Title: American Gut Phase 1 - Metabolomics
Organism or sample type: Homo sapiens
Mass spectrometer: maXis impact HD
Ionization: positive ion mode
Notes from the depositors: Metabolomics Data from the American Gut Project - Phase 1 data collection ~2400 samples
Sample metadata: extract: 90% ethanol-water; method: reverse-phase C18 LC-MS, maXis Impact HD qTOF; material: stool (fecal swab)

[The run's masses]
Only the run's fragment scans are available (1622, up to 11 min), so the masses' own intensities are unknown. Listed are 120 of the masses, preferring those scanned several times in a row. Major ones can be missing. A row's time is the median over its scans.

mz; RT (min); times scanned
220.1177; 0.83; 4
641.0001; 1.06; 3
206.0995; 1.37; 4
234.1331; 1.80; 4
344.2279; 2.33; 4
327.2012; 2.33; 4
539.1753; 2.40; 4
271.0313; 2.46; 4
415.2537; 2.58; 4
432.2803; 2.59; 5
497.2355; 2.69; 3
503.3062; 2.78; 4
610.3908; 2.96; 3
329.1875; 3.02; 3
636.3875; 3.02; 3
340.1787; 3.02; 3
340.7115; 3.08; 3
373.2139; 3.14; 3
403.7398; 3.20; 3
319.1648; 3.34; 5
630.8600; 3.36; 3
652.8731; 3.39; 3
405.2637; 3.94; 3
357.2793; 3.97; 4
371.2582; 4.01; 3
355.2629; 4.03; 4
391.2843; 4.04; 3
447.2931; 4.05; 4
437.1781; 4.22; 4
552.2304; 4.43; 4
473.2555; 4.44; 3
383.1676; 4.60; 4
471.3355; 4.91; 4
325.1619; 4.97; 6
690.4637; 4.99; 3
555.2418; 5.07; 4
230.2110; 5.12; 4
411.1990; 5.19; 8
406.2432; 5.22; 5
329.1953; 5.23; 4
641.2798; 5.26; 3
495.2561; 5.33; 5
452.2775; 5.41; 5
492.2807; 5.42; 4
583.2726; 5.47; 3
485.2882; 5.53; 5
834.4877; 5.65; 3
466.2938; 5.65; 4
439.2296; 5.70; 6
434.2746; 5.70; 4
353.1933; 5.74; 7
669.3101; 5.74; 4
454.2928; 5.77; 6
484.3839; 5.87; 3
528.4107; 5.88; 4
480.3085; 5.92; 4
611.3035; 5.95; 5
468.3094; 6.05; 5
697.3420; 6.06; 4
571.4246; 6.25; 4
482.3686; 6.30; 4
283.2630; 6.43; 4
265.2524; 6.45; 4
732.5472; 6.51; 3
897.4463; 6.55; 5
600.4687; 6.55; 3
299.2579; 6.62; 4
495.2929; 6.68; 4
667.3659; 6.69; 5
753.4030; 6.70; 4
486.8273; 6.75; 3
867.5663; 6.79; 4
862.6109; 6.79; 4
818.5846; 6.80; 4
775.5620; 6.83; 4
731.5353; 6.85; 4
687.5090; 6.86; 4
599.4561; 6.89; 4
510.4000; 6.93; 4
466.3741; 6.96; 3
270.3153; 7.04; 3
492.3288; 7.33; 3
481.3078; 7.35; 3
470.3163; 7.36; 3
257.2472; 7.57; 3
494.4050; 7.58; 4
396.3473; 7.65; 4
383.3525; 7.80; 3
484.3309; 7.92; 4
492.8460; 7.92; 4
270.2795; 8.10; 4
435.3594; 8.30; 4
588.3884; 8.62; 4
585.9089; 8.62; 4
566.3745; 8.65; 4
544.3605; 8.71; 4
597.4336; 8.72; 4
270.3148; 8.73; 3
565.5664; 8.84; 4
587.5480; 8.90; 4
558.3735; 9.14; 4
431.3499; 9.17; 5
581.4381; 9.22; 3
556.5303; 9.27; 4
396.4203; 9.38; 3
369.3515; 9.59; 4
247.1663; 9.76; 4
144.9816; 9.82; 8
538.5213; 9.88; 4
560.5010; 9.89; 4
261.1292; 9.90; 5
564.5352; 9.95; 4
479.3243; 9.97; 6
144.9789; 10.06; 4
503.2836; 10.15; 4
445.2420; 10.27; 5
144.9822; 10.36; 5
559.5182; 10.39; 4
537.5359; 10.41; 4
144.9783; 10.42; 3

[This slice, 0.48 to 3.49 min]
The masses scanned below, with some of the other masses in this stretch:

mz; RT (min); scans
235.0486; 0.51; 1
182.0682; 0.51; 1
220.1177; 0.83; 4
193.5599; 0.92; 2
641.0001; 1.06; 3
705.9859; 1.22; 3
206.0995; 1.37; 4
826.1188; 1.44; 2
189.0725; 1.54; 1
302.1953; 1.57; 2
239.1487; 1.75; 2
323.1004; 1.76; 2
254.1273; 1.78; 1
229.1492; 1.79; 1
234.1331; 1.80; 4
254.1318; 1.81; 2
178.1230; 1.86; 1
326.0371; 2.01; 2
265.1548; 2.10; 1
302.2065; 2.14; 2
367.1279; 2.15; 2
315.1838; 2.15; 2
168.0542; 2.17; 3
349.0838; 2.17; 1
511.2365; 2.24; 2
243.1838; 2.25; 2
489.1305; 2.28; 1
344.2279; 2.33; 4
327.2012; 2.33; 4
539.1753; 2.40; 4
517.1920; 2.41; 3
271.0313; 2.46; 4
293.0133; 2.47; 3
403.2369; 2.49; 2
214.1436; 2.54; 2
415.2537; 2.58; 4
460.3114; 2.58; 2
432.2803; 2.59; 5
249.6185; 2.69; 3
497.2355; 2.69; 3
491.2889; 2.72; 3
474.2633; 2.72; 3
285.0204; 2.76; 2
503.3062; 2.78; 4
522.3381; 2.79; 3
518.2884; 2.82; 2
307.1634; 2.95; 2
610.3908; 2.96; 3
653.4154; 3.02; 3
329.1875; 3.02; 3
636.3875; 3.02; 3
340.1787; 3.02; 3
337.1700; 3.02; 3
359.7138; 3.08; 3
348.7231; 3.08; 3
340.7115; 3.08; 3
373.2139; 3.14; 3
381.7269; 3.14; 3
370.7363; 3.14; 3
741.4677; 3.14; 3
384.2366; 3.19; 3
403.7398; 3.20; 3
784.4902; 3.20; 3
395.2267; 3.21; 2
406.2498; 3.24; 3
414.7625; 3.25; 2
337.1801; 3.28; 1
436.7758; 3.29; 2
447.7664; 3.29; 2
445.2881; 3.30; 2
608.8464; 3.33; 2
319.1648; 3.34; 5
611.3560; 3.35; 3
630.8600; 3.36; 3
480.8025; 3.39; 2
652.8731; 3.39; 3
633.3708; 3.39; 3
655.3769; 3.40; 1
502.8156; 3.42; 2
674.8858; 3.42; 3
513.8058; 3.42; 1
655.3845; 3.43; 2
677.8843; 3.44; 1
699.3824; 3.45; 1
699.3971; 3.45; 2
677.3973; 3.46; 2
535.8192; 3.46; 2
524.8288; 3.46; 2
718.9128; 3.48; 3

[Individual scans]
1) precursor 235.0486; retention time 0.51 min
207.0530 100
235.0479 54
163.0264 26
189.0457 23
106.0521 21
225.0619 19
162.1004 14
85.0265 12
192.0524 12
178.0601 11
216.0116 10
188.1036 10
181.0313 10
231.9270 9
Reads as metal adduct ion. This scan alone may not settle the call.

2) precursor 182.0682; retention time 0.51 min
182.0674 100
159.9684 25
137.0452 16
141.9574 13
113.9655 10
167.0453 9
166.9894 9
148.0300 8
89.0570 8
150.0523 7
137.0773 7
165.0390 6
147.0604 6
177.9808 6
Best ion formula, uncertain: C6H8N5O2+. The call may need more than this one scan.

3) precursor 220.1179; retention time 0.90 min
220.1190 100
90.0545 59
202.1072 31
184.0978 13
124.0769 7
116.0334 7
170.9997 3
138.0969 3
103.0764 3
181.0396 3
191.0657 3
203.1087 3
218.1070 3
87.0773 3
Likely pantothenic acid, CC(C)(CO)C(O)C(=O)NCCC(=O)O (C9H17NO5, [M+H]+). This scan alone may not settle the call.
Chance of each structure for C9H17NO5 [M+H]+: pantothenic acid, CC(C)(CO)C(O)C(=O)NCCC(=O)O 0.86 | something else 0.14
Assigned peaks: 220.1190 C9H18NO5+ precursor | 202.1072 C9H16NO4+ (loss of H2O) | 116.0334 C4H6NO3+ (*C(=O)NCCC(=O)O) | 90.0545 C3H8NO2+

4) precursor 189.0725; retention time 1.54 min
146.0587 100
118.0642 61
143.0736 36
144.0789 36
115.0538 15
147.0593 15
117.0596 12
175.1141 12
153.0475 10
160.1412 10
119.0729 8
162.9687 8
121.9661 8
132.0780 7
Low-mass fragments fit 115.0538 C9H7+. Formula: undetermined. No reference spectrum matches.

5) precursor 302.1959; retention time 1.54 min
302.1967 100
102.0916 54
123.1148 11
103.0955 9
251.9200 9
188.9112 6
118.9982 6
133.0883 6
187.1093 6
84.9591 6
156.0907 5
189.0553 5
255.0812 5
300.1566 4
C15H28NO5+; most likely C15H27NO5 as [M+H]+. No structure assigned. This scan alone may not settle the call.
Chance of each structure for C15H27NO5 [M+H]+: CC1(C)CC(OC(=O)CCC(=O)O)CC(C)(C)N1CCO 0.39 | CCON1C(C)(C)CC(OC(=O)CCC(=O)O)CC1(C)C 0.08 | CC(O)N1C(C)(C)CC(OC(=O)CCC(=O)O)CC1(C)C 0.04 | something else 0.49
Assigned peaks: 302.1967 C15H28NO5+ precursor | 133.0883 C9H11N+• | 118.9982 C3H3O5+ | 102.0916 C5H12NO+

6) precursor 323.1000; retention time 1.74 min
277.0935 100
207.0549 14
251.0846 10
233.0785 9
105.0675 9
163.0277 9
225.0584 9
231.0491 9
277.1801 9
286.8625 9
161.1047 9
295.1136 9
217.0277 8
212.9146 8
Best ion formula, uncertain: C16H16N2NaO4+.
Assigned peaks: 277.0935 C15H14N2NaO2+ (loss of CH2O2) | 207.0549 C13H7N2O+

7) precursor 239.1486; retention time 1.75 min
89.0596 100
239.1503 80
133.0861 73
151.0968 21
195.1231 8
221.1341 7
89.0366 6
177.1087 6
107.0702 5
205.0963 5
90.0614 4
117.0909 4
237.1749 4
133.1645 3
Ranked ion formulas (unconfirmed): C10H23O6+ 0.90. Top candidate: [M+H]+ of C10H22O6. If C10H23O6+: fragments: 195.1231 C8H19O5+, 151.0968 C6H15O4+, 133.0861 C6H13O3+, 107.0702 C4H11O3+, 89.0596 C4H9O2+. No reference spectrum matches.

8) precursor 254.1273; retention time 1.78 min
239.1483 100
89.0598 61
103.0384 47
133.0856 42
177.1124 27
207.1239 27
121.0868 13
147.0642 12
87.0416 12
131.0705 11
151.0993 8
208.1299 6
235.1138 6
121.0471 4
Low-mass fragments fit 131.0705 C6H11O3+, 103.0384 C4H7O3+, 89.0598 C4H9O2+. Commonly read as 89.0598 (polyethylene glycol unit), though other structures fit. Formula: undetermined. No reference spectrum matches.

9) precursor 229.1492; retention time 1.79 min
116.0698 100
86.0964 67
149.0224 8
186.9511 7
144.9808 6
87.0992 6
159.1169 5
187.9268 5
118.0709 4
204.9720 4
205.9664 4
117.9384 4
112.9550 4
Low-mass fragments fit 86.0964 C5H12N+. Commonly read as 86.0964 (leucine or isoleucine immonium), though other structures fit. Formula: undetermined. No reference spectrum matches.

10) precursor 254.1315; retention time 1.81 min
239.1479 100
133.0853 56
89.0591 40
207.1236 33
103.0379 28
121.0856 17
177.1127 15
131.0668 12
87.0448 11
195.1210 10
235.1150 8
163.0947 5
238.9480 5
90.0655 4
Formula: undetermined. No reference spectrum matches.

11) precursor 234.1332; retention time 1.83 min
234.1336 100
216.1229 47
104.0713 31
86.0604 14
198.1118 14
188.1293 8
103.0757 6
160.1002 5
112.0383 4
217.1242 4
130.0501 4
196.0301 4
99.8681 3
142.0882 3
[M+H]+ of C10H19NO5; a weak lead is Hopantenic acid, CC(C)(CO)C(O)C(=O)NCCCC(=O)O or something close to it.
Chance of each structure for C10H19NO5 [M+H]+: Hopantenic acid, CC(C)(CO)C(O)C(=O)NCCCC(=O)O 0.34 | CC(CNC(=O)C(O)C(C)(C)CO)C(=O)O 0.29 | CC(CC(=O)O)NC(=O)C(O)C(C)(C)CO 0.03 | something else 0.34
Assigned peaks: 234.1336 C10H20NO5+ precursor | 216.1229 C10H18NO4+ (loss of H2O) | 198.1118 C10H16NO3+ (loss of 2 H2O) | 130.0501 C5H8NO3+ | 112.0383 C5H6NO2+ | 104.0713 C4H10NO2+ | 103.0757 C5H11O2+ | 86.0604 C4H8NO+

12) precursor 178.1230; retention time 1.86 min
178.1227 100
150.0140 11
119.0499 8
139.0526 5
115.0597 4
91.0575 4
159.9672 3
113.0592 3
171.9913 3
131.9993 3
Ion formula C11H16NO+; adduct and structure open. This scan alone may not settle the call.

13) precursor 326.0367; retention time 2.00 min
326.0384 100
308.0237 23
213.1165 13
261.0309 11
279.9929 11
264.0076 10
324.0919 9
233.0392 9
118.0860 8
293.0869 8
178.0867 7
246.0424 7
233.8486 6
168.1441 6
Best ion formula, uncertain: C11H12N5O3S2+. This scan alone may not settle the call.

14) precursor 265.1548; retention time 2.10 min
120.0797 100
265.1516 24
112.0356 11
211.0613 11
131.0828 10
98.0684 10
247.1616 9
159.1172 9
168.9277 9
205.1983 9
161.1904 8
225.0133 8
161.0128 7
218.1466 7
Best ion formula, uncertain: C14H21N2O3+.
Chance of each structure for C14H20N2O3 [M+H]+: Phenylalanylvaline, CC(C)C(NC(=O)C(N)Cc1ccccc1)C(=O)O 0.13 | something else 0.87
Assigned peaks: 265.1516 C14H21N2O3+ precursor | 159.1172 C12H15+ | 120.0797 C8H10N+

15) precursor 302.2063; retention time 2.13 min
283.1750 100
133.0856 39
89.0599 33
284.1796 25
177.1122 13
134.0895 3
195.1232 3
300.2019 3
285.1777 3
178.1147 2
Reads as magnesium adduct ion (MgC16H31O2Na+).

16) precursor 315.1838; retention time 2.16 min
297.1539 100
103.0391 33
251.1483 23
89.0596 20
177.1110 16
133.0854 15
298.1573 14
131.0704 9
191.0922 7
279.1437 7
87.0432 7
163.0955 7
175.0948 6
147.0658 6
Reads as magnesium adduct ion (MgC15H31O3S+).

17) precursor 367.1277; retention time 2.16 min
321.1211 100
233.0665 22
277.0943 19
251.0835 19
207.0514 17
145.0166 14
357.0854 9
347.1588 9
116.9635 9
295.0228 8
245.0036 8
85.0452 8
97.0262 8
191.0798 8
C18H18F3N2O3+; most likely C18H17F3N2O3 as [M+H]+. No structure assigned. This scan alone may not settle the call.
Chance of each structure for C18H17F3N2O3 [M+H]+: Ridogrel, O=C(O)CCCCON=C(c1cccnc1)c1cccc(C(F)(F)F)c1 0.25 | something else 0.75
Assigned peaks: 321.1211 C17H16F3N2O+ (loss of CH2O2) | 277.0943 C15H12F3N2+ (loss of C3H6O3) | 251.0835 C12H12FN2O3+ | 233.0665 C10H10F3NO2+• | 191.0798 C8H10F3N2+ | 97.0262 C3H4F3+ | 85.0452 C5H6F+

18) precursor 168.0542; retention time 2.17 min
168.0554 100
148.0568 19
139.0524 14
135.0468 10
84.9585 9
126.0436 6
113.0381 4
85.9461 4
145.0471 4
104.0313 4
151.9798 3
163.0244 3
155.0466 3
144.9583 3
Neutral losses: C2H2O to 126.0436. Low-mass fragments fit 113.0381 C9H5+. Formula: undetermined. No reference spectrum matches.

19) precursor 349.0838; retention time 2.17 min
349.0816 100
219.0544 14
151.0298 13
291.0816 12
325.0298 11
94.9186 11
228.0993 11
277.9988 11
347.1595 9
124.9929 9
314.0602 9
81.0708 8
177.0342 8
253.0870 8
Likely Tacapenem, CC(O)C1C(=O)N2C(C(=O)O)=C(SC3CNC(=O)C3)C(C)C12 (C14H18N2O5S, [M+Na]+).

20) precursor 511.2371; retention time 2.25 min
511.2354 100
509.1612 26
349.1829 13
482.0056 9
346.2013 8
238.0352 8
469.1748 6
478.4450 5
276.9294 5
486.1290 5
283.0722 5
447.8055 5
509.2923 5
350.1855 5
Best ion formula, uncertain: C20H40NaO13+. This ion alone may not settle the call.

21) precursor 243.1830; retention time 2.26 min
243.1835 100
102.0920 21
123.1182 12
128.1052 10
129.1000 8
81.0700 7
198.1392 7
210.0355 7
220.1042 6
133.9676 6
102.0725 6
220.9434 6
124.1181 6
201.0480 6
Low-mass fragments fit 102.0920 C5H12NO+, 81.0700 C6H9+. Formula: undetermined. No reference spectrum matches.

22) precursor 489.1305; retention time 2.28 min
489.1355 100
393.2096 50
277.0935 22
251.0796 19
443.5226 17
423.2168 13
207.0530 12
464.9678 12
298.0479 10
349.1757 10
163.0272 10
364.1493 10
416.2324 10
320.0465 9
Formula: undetermined. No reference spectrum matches.

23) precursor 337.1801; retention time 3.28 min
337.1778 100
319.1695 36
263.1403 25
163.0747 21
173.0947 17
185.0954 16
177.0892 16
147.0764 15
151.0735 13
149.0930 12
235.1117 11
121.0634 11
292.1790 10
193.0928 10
Best ion formula, uncertain: C22H25O3+.

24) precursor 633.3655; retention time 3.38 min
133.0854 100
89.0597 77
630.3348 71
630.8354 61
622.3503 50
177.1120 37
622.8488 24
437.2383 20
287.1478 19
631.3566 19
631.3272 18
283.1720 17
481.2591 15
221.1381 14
Best ion formula, uncertain: C28H57O15+. This scan alone may not settle the call.

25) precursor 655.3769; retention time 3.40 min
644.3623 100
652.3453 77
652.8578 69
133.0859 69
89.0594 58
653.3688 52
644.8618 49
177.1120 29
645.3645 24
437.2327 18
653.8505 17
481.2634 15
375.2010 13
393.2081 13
Low-mass fragments fit 133.0859 C6H13O3+, 89.0594 C4H9O2+. Commonly read as 133.0859 (polyethylene glycol unit), 89.0594 (polyethylene glycol unit), though other structures fit. Formula: undetermined. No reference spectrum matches.

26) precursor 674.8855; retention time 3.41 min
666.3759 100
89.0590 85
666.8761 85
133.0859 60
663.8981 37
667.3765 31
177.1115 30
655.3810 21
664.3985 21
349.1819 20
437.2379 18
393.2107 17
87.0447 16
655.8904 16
Low-mass fragments fit 133.0859 C6H13O3+, 89.0590 C4H9O2+, 87.0447 C4H7O2+. Commonly read as 133.0859 (polyethylene glycol unit), 89.0590 (polyethylene glycol unit), though other structures fit. Formula: undetermined. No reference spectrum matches.

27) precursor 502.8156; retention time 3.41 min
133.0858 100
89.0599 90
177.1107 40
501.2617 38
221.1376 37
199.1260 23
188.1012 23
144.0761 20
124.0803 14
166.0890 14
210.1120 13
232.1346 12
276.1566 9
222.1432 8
Low-mass fragments fit 144.0761 C5H10N3O2+, 89.0599 C4H9O2+. Commonly read as 89.0599 (polyethylene glycol unit), though other structures fit. Formula: undetermined. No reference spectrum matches.

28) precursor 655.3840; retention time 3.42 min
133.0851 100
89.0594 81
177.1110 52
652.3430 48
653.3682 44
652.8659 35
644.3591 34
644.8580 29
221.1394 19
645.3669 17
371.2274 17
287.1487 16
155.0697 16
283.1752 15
Low-mass fragments fit 89.0594 C4H9O2+. Commonly read as 89.0594 (polyethylene glycol unit), though other structures fit. Formula: undetermined. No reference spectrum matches.

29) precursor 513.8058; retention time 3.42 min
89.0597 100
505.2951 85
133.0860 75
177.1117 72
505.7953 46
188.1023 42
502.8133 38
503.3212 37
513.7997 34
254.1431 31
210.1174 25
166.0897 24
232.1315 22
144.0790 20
Low-mass fragments fit 133.0860 C6H13O3+, 89.0597 C4H9O2+. Commonly read as 133.0860 (polyethylene glycol unit), 89.0597 (polyethylene glycol unit), though other structures fit. Formula: undetermined. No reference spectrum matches.

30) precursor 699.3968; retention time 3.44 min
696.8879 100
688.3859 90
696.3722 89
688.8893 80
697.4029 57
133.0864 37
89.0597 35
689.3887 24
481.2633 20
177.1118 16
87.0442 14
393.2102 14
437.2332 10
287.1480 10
Low-mass fragments fit 133.0864 C6H13O3+, 89.0597 C4H9O2+, 87.0442 C4H7O2+. Commonly read as 133.0864 (polyethylene glycol unit), 89.0597 (polyethylene glycol unit), though other structures fit. Formula: undetermined. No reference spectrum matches.

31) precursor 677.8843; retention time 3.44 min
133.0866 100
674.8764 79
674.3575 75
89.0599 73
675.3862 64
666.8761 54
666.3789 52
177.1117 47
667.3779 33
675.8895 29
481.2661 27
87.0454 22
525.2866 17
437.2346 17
Low-mass fragments fit 133.0866 C6H13O3+, 89.0599 C4H9O2+. Commonly read as 133.0866 (polyethylene glycol unit), 89.0599 (polyethylene glycol unit), though other structures fit. Formula: undetermined. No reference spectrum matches.

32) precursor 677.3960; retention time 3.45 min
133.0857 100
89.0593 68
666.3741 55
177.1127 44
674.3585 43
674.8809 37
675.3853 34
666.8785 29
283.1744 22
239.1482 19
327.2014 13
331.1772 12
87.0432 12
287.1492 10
Low-mass fragments fit 89.0593 C4H9O2+, 87.0432 C4H7O2+. Commonly read as 89.0593 (polyethylene glycol unit), though other structures fit. Formula: undetermined. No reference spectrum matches.

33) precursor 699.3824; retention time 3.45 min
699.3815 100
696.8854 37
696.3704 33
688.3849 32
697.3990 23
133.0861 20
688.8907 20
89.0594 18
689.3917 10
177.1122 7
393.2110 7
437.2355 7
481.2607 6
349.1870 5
Low-mass fragments fit 133.0861 C6H13O3+, 89.0594 C4H9O2+. Commonly read as 133.0861 (polyethylene glycol unit), 89.0594 (polyethylene glycol unit), though other structures fit. Formula: undetermined. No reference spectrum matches.

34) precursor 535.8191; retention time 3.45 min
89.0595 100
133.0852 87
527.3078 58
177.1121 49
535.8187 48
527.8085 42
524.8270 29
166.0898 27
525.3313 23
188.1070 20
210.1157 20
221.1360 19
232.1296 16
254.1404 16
Low-mass fragments fit 89.0595 C4H9O2+. Commonly read as 89.0595 (polyethylene glycol unit), though other structures fit. Formula: undetermined. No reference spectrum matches.

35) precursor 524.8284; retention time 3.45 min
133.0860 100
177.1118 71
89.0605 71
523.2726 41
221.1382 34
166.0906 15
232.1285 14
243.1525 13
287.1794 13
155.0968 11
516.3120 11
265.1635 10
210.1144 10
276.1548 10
Low-mass fragments fit 133.0860 C6H13O3+, 89.0605 C4H9O2+. Commonly read as 133.0860 (polyethylene glycol unit), 89.0605 (polyethylene glycol unit), though other structures fit. Formula: undetermined. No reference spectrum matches.

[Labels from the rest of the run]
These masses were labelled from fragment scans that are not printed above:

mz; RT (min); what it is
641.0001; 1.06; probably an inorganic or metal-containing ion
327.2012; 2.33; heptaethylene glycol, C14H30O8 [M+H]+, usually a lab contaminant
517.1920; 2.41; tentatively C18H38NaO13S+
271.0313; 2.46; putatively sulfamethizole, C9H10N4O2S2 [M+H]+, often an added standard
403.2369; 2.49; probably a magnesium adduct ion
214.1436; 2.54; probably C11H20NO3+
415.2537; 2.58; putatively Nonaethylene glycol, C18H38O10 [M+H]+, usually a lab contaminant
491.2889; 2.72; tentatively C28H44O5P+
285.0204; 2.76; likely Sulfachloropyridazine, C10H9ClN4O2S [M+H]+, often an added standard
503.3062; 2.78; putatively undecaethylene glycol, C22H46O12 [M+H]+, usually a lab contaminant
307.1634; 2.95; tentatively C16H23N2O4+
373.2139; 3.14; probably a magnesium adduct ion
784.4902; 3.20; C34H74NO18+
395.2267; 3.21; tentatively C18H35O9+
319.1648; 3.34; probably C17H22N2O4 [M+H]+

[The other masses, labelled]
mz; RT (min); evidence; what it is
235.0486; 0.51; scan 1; probably a metal adduct ion
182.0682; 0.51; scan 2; tentatively C6H8N5O2+
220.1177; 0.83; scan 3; likely pantothenic acid, C9H17NO5 [M+H]+
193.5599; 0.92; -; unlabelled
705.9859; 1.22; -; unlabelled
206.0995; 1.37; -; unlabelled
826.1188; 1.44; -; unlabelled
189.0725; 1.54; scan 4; unlabelled
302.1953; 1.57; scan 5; probably C15H27NO5 [M+H]+
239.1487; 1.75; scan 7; unlabelled
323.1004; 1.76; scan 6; tentatively C16H16N2NaO4+
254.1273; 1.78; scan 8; unlabelled
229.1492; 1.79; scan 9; unlabelled
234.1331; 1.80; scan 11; tentatively Hopantenic acid or an isomer, C10H19NO5 [M+H]+
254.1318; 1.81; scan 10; unlabelled
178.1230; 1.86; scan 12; probably C11H16NO+
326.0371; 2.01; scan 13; tentatively C11H12N5O3S2+
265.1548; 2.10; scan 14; tentatively C14H21N2O3+
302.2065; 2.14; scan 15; probably a magnesium adduct ion
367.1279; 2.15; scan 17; probably C18H17F3N2O3 [M+H]+
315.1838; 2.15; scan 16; probably a magnesium adduct ion
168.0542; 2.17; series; probably a PEG-type polymer or detergent, in a series 44.026 Da apart in neutral mass
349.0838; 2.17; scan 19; likely Tacapenem, C14H18N2O5S [M+Na]+
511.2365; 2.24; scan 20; tentatively C20H40NaO13+
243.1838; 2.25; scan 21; unlabelled
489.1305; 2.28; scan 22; unlabelled
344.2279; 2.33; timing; probably [M+NH4]+ of the molecule that gives 327.2012 (heptaethylene glycol), usually a lab contaminant
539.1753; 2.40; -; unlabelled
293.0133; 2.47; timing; probably [M+Na]+ of the molecule that gives 271.0313 (putatively sulfamethizole), often an added standard
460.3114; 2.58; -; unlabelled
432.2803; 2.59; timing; probably [M+NH4]+ of the molecule that gives 415.2537 (putatively Nonaethylene glycol), usually a lab contaminant
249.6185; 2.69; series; probably a PEG-type polymer or detergent, in a series 44.026 Da apart in neutral mass
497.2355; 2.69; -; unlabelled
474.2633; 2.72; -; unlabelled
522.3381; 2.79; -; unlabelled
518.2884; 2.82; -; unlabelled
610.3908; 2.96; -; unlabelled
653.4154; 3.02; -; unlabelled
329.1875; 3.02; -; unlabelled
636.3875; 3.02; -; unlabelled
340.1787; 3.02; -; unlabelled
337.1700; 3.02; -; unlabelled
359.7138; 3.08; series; probably a PEG-type polymer or detergent, in a series 44.026 Da apart in neutral mass
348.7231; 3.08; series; probably a PEG-type polymer or detergent, in a series 44.026 Da apart in neutral mass
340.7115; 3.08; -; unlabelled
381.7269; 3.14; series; probably a PEG-type polymer or detergent, in a series 44.026 Da apart in neutral mass
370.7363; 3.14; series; probably a PEG-type polymer or detergent, in a series 44.026 Da apart in neutral mass
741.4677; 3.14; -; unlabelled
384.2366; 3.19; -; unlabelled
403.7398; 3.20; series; probably a PEG-type polymer or detergent, in a series 44.026 Da apart in neutral mass
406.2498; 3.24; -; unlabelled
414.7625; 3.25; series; probably a PEG-type polymer or detergent, in a series 44.026 Da apart in neutral mass
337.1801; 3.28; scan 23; tentatively C22H25O3+
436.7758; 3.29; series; probably a PEG-type polymer or detergent, in a series 44.026 Da apart in neutral mass
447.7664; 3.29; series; probably a PEG-type polymer or detergent, in a series 44.026 Da apart in neutral mass
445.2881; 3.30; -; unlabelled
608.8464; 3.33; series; probably a PEG-type polymer or detergent, in a series 44.026 Da apart in neutral mass
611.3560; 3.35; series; probably a PEG-type polymer or detergent, in a series 44.026 Da apart in neutral mass
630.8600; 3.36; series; probably a PEG-type polymer or detergent, in a series 44.026 Da apart in neutral mass
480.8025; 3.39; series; probably a PEG-type polymer or detergent, in a series 44.026 Da apart in neutral mass
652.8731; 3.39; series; probably a PEG-type polymer or detergent, in a series 44.026 Da apart in neutral mass
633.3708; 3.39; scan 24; tentatively C28H57O15+, in a PEG-type series, so probably a contaminant
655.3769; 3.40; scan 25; unlabelled
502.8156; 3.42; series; probably a PEG-type polymer or detergent, in a series 44.026 Da apart in neutral mass
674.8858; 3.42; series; probably a PEG-type polymer or detergent, in a series 44.026 Da apart in neutral mass
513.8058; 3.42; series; probably a PEG-type polymer or detergent, in a series 44.026 Da apart in neutral mass
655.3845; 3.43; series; probably a PEG-type polymer or detergent, in a series 44.026 Da apart in neutral mass
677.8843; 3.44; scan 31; unlabelled
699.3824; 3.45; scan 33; unlabelled
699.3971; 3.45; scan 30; unlabelled
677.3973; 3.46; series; probably a PEG-type polymer or detergent, in a series 44.026 Da apart in neutral mass
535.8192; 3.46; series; probably a PEG-type polymer or detergent, in a series 44.026 Da apart in neutral mass
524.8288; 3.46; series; probably a PEG-type polymer or detergent, in a series 44.026 Da apart in neutral mass
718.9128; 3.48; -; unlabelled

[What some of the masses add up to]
- At 2.33 min, 2 masses probably come from one molecule, heptaethylene glycol (C14H30O8), usually a lab contaminant: 327.2012 [M+H]+ and 344.2279 [M+NH4]+.
- At 2.46 min, 2 masses probably come from one molecule, putatively sulfamethizole (C9H10N4O2S2), often an added standard: 271.0313 [M+H]+ and 293.0133 [M+Na]+.
- At 2.58 min, 2 masses probably come from one molecule, putatively Nonaethylene glycol (C18H38O10), usually a lab contaminant: 415.2537 [M+H]+ and 432.2803 [M+NH4]+.